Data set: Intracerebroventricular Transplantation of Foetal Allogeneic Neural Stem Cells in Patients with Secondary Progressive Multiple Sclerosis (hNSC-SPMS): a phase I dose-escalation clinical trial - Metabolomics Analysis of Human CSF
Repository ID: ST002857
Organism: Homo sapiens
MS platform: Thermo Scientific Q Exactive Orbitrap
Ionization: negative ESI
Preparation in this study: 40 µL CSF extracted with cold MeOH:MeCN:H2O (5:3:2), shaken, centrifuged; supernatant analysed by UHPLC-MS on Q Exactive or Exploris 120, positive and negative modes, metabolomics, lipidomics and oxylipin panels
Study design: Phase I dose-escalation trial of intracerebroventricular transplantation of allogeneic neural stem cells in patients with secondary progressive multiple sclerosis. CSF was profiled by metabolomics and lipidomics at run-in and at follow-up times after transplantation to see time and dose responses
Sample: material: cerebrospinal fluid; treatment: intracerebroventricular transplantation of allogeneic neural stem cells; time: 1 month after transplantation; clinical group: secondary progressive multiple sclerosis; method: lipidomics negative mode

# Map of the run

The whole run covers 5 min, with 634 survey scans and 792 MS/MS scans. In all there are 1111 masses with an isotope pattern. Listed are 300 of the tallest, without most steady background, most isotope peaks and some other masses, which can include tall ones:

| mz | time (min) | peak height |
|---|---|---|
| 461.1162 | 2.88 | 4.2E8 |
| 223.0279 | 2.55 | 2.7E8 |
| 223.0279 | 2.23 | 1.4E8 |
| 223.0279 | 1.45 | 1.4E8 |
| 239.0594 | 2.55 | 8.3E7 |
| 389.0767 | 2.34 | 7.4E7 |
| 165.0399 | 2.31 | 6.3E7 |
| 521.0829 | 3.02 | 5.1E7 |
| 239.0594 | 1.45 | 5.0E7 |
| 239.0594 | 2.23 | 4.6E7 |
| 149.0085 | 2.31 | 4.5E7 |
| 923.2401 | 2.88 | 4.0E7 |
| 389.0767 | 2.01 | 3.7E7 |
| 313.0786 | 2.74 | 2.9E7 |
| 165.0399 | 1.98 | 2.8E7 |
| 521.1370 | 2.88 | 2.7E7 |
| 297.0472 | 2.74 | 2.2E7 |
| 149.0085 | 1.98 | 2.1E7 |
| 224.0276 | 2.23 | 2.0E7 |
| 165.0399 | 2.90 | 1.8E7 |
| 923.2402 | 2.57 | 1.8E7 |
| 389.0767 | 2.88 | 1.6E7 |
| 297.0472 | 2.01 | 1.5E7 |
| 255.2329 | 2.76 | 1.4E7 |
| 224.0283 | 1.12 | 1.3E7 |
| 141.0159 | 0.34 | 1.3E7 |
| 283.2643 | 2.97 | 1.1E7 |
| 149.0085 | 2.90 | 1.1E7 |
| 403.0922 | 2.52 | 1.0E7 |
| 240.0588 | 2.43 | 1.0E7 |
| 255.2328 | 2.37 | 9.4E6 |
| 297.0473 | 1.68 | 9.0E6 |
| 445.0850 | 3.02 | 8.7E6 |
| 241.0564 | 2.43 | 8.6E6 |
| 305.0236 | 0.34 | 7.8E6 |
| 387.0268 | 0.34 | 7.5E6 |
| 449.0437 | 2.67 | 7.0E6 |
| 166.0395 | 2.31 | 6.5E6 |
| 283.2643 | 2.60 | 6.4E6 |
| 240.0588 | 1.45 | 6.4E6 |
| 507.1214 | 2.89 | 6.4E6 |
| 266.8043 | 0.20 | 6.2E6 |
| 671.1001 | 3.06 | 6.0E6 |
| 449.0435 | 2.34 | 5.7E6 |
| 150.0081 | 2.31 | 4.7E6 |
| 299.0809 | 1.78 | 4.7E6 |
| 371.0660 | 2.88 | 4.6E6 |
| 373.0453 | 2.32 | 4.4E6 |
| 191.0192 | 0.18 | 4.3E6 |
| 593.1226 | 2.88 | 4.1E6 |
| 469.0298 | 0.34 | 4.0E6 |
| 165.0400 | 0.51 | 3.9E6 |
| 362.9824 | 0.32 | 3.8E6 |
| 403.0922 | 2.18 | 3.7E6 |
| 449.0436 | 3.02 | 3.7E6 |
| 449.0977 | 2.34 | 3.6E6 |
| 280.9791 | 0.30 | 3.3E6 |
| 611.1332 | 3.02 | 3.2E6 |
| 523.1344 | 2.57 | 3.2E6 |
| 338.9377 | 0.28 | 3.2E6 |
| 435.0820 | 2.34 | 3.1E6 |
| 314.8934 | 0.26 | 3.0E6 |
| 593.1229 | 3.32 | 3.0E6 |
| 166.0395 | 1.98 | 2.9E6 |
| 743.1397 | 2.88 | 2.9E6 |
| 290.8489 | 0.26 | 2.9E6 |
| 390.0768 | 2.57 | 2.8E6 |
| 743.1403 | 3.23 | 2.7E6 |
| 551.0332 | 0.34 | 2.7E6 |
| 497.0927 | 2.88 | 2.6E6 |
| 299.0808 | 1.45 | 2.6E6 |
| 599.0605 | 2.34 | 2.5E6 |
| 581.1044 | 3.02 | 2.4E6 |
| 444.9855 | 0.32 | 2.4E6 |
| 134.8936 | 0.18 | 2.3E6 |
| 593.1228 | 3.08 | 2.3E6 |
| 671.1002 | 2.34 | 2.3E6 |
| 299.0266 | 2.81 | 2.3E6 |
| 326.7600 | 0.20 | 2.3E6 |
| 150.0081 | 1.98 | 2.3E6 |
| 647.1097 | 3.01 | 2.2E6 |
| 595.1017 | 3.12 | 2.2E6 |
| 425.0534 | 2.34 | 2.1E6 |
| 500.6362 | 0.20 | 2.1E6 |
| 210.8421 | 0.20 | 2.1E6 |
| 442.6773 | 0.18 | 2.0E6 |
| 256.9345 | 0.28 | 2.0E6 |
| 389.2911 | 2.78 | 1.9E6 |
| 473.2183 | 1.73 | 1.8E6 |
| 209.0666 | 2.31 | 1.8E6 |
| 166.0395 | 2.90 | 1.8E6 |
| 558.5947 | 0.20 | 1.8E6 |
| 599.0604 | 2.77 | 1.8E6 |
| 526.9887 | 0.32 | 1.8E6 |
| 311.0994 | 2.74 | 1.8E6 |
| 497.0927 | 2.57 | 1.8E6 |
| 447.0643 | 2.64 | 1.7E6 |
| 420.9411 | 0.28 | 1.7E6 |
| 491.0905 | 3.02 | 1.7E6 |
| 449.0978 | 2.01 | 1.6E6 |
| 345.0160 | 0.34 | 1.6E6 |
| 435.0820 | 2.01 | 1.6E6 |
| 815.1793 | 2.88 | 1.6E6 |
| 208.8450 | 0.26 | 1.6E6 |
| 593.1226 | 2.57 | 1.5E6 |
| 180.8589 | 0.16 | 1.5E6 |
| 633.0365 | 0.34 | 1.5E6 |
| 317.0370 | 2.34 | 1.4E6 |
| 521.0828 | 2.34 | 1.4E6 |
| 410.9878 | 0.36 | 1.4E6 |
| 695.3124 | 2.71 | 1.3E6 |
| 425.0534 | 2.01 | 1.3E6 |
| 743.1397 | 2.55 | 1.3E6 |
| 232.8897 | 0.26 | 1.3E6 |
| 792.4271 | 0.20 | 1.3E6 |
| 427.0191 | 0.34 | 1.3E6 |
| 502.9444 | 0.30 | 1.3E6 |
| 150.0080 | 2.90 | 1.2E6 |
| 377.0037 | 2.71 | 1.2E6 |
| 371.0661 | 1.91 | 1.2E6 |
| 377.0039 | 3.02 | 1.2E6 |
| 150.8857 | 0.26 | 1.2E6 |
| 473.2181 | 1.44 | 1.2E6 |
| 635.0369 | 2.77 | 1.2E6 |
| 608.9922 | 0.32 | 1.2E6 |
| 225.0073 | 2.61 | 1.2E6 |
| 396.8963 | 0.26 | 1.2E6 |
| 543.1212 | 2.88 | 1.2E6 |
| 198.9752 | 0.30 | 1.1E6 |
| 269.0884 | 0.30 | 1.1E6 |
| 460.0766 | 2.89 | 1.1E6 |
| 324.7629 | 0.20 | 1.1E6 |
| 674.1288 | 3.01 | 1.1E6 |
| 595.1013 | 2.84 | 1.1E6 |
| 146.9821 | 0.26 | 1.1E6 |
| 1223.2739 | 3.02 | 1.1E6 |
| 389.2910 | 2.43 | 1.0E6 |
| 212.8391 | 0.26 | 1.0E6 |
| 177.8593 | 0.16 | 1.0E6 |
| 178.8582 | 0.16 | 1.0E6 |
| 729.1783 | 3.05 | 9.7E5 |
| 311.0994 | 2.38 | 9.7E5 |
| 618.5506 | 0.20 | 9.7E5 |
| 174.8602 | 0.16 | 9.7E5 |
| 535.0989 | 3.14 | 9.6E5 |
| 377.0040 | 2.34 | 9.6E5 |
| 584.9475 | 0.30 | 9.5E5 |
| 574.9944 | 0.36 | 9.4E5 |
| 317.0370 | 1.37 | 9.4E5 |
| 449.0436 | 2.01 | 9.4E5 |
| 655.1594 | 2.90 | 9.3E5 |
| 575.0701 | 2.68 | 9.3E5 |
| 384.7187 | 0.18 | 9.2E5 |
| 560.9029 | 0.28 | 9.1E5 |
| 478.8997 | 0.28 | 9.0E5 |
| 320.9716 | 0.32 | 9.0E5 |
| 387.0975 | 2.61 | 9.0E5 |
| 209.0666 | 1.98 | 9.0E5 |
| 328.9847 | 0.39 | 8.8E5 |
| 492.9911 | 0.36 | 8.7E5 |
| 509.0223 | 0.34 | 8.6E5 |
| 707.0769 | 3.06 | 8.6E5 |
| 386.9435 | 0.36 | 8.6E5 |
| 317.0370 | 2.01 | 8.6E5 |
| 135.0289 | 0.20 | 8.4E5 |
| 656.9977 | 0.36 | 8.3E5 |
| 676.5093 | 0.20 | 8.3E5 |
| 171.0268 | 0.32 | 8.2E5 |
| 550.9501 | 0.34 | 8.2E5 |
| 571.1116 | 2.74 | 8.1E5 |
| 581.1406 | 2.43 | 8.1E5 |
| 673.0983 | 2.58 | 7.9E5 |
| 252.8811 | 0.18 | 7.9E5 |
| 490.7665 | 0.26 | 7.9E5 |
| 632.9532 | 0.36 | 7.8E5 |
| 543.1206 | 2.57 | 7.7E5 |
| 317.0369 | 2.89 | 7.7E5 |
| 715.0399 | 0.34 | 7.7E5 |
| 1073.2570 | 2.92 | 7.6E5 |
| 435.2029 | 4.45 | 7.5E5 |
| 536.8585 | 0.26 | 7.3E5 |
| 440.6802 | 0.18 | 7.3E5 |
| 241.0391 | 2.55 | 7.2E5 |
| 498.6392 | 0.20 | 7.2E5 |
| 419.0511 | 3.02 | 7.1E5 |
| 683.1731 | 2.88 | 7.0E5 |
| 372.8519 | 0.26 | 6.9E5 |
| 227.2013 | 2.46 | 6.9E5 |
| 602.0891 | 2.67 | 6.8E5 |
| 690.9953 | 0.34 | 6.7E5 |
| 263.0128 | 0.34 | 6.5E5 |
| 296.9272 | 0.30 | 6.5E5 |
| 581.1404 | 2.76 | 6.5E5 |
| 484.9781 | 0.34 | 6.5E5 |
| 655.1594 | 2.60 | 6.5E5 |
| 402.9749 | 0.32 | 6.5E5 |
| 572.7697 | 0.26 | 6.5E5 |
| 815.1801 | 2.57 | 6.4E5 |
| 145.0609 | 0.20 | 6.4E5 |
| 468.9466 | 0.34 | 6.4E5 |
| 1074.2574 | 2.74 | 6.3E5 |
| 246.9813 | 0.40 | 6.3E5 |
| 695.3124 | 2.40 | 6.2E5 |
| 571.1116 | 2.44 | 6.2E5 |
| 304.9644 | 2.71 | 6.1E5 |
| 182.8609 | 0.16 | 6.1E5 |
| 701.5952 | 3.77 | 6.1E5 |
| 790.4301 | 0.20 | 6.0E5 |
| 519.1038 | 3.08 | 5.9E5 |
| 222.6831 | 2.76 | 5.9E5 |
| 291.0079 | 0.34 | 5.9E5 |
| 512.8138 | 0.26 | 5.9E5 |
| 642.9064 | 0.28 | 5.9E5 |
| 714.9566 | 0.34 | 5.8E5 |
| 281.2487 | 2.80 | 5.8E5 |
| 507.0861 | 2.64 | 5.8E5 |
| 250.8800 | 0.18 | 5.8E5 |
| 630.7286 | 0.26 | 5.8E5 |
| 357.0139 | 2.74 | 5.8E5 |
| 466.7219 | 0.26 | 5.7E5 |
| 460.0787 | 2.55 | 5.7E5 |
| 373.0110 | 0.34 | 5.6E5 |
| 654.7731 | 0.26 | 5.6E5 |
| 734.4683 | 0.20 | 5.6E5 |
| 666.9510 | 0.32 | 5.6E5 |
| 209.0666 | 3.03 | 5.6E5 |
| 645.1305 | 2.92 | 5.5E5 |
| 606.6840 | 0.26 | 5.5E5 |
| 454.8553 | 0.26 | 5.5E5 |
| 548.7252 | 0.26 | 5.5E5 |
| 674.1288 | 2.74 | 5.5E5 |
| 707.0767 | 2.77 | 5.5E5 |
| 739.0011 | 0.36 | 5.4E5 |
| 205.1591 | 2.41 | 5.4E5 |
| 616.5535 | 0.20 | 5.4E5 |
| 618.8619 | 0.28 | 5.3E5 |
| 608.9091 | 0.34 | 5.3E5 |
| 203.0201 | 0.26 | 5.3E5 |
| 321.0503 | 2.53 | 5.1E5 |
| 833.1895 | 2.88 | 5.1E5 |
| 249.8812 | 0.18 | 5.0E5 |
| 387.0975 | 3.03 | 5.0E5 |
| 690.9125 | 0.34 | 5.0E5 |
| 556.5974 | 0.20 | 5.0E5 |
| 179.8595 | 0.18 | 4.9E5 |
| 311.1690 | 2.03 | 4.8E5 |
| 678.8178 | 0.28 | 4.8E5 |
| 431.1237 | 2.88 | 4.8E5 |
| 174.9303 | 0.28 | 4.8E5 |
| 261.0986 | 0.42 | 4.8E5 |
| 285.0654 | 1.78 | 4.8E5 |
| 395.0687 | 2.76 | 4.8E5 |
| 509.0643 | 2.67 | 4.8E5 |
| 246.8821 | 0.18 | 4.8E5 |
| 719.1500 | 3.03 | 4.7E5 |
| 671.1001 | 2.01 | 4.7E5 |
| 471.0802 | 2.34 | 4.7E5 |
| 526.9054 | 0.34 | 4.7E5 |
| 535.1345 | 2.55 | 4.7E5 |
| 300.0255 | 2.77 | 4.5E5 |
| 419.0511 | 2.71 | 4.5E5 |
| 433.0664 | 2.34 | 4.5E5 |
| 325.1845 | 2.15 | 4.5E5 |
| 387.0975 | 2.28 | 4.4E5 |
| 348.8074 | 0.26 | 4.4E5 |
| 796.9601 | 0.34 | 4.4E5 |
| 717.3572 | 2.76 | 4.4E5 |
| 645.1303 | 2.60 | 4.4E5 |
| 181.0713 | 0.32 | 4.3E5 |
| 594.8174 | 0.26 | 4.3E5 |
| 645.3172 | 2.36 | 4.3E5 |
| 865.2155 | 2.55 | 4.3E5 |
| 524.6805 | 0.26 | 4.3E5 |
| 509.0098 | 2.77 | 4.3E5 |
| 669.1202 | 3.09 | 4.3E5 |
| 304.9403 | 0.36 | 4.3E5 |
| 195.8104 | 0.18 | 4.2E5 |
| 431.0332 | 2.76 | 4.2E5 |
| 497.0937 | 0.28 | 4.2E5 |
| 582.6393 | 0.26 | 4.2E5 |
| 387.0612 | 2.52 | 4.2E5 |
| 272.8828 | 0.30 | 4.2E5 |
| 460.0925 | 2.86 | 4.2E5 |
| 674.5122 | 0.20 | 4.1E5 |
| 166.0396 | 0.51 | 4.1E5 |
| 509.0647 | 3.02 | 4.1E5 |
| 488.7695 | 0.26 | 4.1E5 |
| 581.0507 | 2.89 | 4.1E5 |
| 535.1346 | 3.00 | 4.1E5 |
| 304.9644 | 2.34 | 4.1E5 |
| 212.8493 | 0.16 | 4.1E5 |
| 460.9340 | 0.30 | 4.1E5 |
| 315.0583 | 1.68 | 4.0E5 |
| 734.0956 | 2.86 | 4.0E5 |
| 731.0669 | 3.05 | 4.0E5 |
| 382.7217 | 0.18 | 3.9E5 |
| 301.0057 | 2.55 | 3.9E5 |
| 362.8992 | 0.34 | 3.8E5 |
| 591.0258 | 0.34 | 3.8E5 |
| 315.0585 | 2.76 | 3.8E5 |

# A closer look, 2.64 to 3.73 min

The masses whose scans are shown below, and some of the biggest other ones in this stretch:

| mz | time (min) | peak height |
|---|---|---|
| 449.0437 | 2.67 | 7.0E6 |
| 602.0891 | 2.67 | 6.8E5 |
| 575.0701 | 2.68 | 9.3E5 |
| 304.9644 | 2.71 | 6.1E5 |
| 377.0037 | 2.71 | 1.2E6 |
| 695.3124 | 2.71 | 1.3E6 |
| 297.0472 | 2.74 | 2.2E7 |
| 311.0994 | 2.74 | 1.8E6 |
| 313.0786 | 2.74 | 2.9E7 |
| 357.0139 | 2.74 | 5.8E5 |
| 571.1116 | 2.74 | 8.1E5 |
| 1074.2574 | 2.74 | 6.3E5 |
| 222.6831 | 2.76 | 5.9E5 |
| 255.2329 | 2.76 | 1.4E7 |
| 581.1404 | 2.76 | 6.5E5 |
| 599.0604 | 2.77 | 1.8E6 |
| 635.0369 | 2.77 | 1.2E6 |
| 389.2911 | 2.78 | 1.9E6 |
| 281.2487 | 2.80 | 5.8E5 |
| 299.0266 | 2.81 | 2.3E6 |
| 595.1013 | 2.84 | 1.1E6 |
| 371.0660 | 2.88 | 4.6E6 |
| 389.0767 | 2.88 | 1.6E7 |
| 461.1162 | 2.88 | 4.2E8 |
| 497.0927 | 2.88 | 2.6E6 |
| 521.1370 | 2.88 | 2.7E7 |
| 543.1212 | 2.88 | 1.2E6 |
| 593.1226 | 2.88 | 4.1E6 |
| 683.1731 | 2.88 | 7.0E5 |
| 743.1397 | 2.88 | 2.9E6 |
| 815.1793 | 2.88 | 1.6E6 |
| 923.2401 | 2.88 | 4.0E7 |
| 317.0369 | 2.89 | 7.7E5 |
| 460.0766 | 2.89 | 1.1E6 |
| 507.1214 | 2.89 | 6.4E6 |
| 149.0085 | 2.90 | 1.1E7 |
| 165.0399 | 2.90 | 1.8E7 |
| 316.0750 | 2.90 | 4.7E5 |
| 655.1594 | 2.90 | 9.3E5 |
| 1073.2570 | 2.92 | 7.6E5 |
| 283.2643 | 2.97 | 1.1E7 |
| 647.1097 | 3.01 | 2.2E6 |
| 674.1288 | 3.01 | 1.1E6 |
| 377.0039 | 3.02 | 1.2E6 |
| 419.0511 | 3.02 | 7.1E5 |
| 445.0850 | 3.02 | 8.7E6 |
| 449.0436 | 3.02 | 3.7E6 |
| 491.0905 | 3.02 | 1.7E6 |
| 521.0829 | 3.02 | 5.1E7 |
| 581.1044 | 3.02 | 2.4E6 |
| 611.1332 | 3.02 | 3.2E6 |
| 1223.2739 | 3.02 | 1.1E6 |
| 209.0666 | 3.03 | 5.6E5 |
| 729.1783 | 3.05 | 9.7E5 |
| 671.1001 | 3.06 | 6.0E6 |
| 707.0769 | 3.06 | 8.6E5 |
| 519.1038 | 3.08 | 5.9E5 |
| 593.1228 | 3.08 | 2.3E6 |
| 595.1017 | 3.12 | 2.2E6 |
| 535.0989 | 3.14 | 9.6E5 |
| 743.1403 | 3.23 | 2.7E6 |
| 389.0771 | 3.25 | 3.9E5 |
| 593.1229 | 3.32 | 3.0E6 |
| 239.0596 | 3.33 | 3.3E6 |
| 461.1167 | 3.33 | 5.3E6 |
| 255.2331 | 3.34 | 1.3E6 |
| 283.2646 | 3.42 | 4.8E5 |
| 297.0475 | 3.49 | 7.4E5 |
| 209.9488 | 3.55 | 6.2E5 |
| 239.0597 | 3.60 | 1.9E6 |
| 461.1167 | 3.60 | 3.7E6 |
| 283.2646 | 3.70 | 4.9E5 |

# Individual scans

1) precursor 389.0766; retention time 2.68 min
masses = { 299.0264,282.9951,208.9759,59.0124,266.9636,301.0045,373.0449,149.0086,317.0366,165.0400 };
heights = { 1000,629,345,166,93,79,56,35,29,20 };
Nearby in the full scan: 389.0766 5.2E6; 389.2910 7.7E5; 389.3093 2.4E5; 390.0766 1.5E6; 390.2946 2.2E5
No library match. Formula candidates: C13H17N4O8S-, score 0.08.

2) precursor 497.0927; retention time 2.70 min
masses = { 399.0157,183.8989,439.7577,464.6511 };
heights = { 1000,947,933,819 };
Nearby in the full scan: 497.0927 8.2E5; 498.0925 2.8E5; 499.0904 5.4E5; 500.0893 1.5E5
Reads as inorganic or metal-containing ion. Estimated probability 0.65.

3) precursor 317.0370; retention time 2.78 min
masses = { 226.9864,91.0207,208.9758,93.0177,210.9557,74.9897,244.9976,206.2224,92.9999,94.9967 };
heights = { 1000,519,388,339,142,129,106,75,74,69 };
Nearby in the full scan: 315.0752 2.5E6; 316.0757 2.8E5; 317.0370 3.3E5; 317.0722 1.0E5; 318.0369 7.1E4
Reads as inorganic or metal-containing ion. Estimated probability 0.80.

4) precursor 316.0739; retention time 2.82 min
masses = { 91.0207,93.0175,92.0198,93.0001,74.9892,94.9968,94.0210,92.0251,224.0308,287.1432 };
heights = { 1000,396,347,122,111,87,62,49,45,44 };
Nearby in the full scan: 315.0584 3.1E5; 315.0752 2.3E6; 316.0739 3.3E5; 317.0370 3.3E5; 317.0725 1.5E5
Level 4: C16H13F2N3S | [M-H]-.
Peaks:
  94.9968 C5H3S-
  93.0175 C3H6FS-

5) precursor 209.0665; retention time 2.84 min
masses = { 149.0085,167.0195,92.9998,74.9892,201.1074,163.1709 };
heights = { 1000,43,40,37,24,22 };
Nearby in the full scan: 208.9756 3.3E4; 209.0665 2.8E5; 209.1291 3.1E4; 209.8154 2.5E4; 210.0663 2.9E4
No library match. Formula candidates: C6H8F3N4O-, score 0.83. The first would be C6H9F3N4O as [M-H]-.

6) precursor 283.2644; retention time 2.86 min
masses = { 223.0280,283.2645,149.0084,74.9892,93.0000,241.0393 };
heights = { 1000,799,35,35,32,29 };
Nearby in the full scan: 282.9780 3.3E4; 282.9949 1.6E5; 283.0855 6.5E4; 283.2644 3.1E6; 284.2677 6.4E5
Ion formula probably C18H35O2-. Some main peaks are unassigned, so the spectrum may be mixed.

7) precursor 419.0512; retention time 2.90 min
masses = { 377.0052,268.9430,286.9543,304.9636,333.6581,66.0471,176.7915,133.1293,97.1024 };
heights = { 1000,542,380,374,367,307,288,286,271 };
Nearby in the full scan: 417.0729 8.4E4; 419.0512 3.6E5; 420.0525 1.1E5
Reads as inorganic or metal-containing ion. Estimated probability 0.80.

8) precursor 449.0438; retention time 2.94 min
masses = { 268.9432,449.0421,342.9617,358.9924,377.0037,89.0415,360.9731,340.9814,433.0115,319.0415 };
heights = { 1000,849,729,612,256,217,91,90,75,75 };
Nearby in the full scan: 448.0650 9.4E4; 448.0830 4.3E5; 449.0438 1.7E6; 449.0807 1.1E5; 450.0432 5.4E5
Reads as inorganic or metal-containing ion. This scan alone may not settle the call. Estimated probability 0.78.

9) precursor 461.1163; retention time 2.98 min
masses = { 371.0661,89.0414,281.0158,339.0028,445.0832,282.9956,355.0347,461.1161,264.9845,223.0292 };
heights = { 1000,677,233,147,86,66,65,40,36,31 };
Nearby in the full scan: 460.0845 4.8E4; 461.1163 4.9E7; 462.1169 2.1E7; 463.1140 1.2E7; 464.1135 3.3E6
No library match. Formula candidates: C25H19ClFN4O2-, score 0.17.

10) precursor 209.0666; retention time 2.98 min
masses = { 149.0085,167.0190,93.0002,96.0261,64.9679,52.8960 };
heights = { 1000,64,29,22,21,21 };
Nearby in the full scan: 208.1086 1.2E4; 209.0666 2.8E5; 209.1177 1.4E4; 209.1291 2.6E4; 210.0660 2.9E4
Level 4: C6H8F3N4O-.

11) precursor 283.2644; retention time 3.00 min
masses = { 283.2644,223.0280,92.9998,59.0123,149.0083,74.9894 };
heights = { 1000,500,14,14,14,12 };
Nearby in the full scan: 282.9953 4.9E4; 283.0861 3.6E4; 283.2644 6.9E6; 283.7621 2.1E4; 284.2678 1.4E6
Ion formula probably C18H35O2-.

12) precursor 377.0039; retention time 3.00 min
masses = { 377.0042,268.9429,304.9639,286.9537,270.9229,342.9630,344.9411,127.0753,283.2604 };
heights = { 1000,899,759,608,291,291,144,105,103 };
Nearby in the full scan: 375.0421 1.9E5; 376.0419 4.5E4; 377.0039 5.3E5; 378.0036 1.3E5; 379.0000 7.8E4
Reads as inorganic or metal-containing ion. Estimated probability 0.80.

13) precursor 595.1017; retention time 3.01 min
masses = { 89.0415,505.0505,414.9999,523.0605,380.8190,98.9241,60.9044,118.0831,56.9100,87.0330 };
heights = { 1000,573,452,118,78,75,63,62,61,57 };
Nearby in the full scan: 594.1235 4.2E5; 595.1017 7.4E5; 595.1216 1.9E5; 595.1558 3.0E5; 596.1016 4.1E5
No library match. No confident formula.

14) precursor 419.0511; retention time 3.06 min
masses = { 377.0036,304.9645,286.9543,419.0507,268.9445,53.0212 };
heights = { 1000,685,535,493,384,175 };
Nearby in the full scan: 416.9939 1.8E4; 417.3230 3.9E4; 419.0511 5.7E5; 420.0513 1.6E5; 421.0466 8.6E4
Reads as inorganic or metal-containing ion. Estimated probability 0.80.

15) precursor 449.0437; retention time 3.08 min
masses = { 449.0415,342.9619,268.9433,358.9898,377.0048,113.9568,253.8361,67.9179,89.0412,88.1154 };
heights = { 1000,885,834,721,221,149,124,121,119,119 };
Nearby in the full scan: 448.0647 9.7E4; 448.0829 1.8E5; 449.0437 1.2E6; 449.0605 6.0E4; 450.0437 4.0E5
Reads as inorganic or metal-containing ion. This scan alone may not settle the call. Estimated probability 0.78.

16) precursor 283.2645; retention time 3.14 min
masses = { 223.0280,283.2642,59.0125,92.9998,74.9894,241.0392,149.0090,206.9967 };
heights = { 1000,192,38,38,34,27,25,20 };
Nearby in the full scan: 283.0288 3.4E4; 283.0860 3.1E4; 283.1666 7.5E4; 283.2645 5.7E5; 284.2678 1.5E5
Ion formula probably C18H35O2-. Some main peaks are unassigned, so the spectrum may be mixed.

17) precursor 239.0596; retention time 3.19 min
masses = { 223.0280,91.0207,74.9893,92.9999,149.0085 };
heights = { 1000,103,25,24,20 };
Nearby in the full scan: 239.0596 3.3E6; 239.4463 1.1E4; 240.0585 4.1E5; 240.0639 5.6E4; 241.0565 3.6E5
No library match. Formula candidates: C11H12ClN2O2-, score 0.18.

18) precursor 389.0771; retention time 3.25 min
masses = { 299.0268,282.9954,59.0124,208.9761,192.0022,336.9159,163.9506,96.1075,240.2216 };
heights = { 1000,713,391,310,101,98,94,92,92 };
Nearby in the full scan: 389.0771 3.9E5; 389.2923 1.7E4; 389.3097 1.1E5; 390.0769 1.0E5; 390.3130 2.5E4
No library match. Formula candidates: C13H17N4O8S-, score 0.33.

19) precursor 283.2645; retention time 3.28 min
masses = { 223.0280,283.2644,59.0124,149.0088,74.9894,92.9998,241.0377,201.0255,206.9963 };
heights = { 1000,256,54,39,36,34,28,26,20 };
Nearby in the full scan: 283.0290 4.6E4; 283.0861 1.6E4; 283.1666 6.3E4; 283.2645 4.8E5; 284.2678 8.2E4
Ion formula probably C18H35O2-. Some main peaks are unassigned, so the spectrum may be mixed.

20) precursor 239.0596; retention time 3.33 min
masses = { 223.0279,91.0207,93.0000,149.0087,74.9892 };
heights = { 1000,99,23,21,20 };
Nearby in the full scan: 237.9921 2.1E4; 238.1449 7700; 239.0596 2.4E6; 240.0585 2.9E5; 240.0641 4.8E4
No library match. Formula candidates: C8H15O6S-, score 0.34.

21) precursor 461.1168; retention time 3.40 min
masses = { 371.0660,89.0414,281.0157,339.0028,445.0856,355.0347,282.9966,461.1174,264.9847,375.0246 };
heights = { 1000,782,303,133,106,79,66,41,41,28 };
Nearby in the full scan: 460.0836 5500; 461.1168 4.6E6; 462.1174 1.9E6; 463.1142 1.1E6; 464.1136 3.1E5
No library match. No confident formula.

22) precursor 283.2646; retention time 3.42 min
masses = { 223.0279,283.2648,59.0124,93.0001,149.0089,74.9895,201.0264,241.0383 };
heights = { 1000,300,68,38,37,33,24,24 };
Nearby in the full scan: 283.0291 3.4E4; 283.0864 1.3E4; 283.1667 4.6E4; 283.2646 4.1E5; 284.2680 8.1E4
Ion formula probably C18H35O2-. Some main peaks are unassigned, so the spectrum may be mixed.

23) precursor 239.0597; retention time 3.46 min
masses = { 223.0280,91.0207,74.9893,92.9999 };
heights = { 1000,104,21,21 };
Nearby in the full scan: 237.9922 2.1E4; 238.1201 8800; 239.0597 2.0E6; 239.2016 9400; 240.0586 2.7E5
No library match. Formula candidates: C8H15O6S-, score 0.32; C11H12ClN2O2-, score 0.16.

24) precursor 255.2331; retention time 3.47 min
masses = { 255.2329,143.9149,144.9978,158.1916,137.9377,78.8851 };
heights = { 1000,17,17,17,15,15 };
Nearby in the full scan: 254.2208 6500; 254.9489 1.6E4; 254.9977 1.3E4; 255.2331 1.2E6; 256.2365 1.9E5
Ion formula probably C16H31O2-.

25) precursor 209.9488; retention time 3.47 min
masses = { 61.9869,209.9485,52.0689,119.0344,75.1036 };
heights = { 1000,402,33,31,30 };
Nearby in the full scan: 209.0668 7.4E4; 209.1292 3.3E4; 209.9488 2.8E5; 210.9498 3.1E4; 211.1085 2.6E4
Reads as inorganic or metal-containing ion. Estimated probability 0.65.

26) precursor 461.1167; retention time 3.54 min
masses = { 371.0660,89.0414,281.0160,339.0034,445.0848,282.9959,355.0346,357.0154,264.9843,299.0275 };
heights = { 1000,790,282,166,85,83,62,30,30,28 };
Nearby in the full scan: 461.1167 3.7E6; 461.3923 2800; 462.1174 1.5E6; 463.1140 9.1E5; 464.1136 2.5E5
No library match. No confident formula.

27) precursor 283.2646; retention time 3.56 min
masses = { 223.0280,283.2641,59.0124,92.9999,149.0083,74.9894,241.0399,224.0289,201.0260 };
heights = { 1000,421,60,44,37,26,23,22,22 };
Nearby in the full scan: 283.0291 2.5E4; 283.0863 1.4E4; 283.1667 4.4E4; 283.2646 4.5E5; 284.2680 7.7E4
Ion formula probably C18H35O2-. Some main peaks are unassigned, so the spectrum may be mixed.

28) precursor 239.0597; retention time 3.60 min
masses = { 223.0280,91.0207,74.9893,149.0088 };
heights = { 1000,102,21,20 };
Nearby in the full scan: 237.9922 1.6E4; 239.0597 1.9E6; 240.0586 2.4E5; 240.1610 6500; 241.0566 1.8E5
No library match. Formula candidates: C11H12ClN2O2-, score 0.63; C8H15O6S-, score 0.09. The first would be C11H13ClN2O2 as [M-H]-.

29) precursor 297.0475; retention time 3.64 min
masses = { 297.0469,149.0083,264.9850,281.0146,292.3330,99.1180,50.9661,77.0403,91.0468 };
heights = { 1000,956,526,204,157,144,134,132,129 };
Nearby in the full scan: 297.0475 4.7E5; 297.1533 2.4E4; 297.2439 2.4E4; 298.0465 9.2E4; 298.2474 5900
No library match. No confident formula. Low-mass fragments fit 77.0403 C6H5-.

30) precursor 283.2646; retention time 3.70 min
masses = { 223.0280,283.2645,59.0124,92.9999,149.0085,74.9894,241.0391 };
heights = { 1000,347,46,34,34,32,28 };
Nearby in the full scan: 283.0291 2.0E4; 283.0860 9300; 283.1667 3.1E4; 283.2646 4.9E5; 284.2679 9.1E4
Ion formula probably C18H35O2-. Some main peaks are unassigned, so the spectrum may be mixed.

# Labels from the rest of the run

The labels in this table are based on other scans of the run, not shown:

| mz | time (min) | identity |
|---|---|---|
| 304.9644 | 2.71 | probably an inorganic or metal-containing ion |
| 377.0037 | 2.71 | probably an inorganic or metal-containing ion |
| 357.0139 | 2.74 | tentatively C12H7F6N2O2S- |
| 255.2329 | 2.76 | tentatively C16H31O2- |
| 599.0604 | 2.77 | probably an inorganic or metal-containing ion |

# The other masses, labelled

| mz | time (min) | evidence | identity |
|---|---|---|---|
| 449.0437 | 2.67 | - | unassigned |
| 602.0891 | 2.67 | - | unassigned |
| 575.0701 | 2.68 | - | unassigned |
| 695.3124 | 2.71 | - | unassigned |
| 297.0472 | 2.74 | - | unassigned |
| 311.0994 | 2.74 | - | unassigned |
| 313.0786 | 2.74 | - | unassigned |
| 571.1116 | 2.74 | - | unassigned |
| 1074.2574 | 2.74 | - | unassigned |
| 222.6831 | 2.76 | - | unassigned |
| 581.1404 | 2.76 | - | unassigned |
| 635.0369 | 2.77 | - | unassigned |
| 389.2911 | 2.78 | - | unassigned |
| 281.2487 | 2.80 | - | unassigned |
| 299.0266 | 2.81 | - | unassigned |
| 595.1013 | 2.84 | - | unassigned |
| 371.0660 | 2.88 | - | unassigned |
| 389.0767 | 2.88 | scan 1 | unassigned |
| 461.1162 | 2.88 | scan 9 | unassigned |
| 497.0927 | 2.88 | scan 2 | probably an inorganic or metal-containing ion |
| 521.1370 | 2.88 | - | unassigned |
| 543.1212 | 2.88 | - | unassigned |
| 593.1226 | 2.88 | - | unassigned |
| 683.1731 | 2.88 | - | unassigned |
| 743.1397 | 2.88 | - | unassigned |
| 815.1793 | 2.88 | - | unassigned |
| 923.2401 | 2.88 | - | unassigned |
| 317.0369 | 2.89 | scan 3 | probably an inorganic or metal-containing ion |
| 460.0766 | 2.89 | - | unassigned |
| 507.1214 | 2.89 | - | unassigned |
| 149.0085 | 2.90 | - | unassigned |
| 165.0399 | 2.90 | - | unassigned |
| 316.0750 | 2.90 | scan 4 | probably C16H13F2N3S [M-H]- |
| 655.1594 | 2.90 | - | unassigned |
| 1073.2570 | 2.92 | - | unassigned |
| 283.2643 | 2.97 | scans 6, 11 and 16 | tentatively C18H35O2- (the spectrum may be mixed) |
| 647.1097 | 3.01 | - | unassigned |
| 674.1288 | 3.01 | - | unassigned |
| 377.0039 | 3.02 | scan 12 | probably an inorganic or metal-containing ion |
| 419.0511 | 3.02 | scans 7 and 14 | probably an inorganic or metal-containing ion |
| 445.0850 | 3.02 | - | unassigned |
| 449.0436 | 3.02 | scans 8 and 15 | probably an inorganic or metal-containing ion |
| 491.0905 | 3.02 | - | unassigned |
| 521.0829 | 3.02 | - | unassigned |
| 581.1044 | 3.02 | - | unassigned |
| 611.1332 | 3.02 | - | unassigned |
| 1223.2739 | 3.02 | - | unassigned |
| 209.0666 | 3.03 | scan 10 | C6H8F3N4O- |
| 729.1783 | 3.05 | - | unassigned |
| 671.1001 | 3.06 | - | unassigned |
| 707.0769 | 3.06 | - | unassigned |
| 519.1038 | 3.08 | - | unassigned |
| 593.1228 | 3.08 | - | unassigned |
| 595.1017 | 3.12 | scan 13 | unassigned |
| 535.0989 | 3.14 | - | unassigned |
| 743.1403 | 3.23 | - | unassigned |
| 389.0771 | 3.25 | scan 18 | unassigned |
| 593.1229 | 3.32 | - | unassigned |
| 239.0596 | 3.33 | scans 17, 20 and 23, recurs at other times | unassigned (perhaps background, or a peak's tail) |
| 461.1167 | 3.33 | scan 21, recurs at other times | unassigned (perhaps background, or a peak's tail) |
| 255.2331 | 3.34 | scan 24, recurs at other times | tentatively C16H31O2- (perhaps background, or a peak's tail) |
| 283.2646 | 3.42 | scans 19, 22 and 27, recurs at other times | tentatively C18H35O2- (the spectrum may be mixed) (perhaps background, or a peak's tail) |
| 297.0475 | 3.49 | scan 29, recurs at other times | unassigned (perhaps background, or a peak's tail) |
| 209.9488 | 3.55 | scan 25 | probably an inorganic or metal-containing ion |
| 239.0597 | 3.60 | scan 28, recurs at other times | unassigned (perhaps background, or a peak's tail) |
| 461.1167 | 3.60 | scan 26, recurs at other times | unassigned (perhaps background, or a peak's tail) |
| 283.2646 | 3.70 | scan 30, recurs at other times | tentatively C18H35O2- (the spectrum may be mixed) (perhaps background, or a peak's tail) |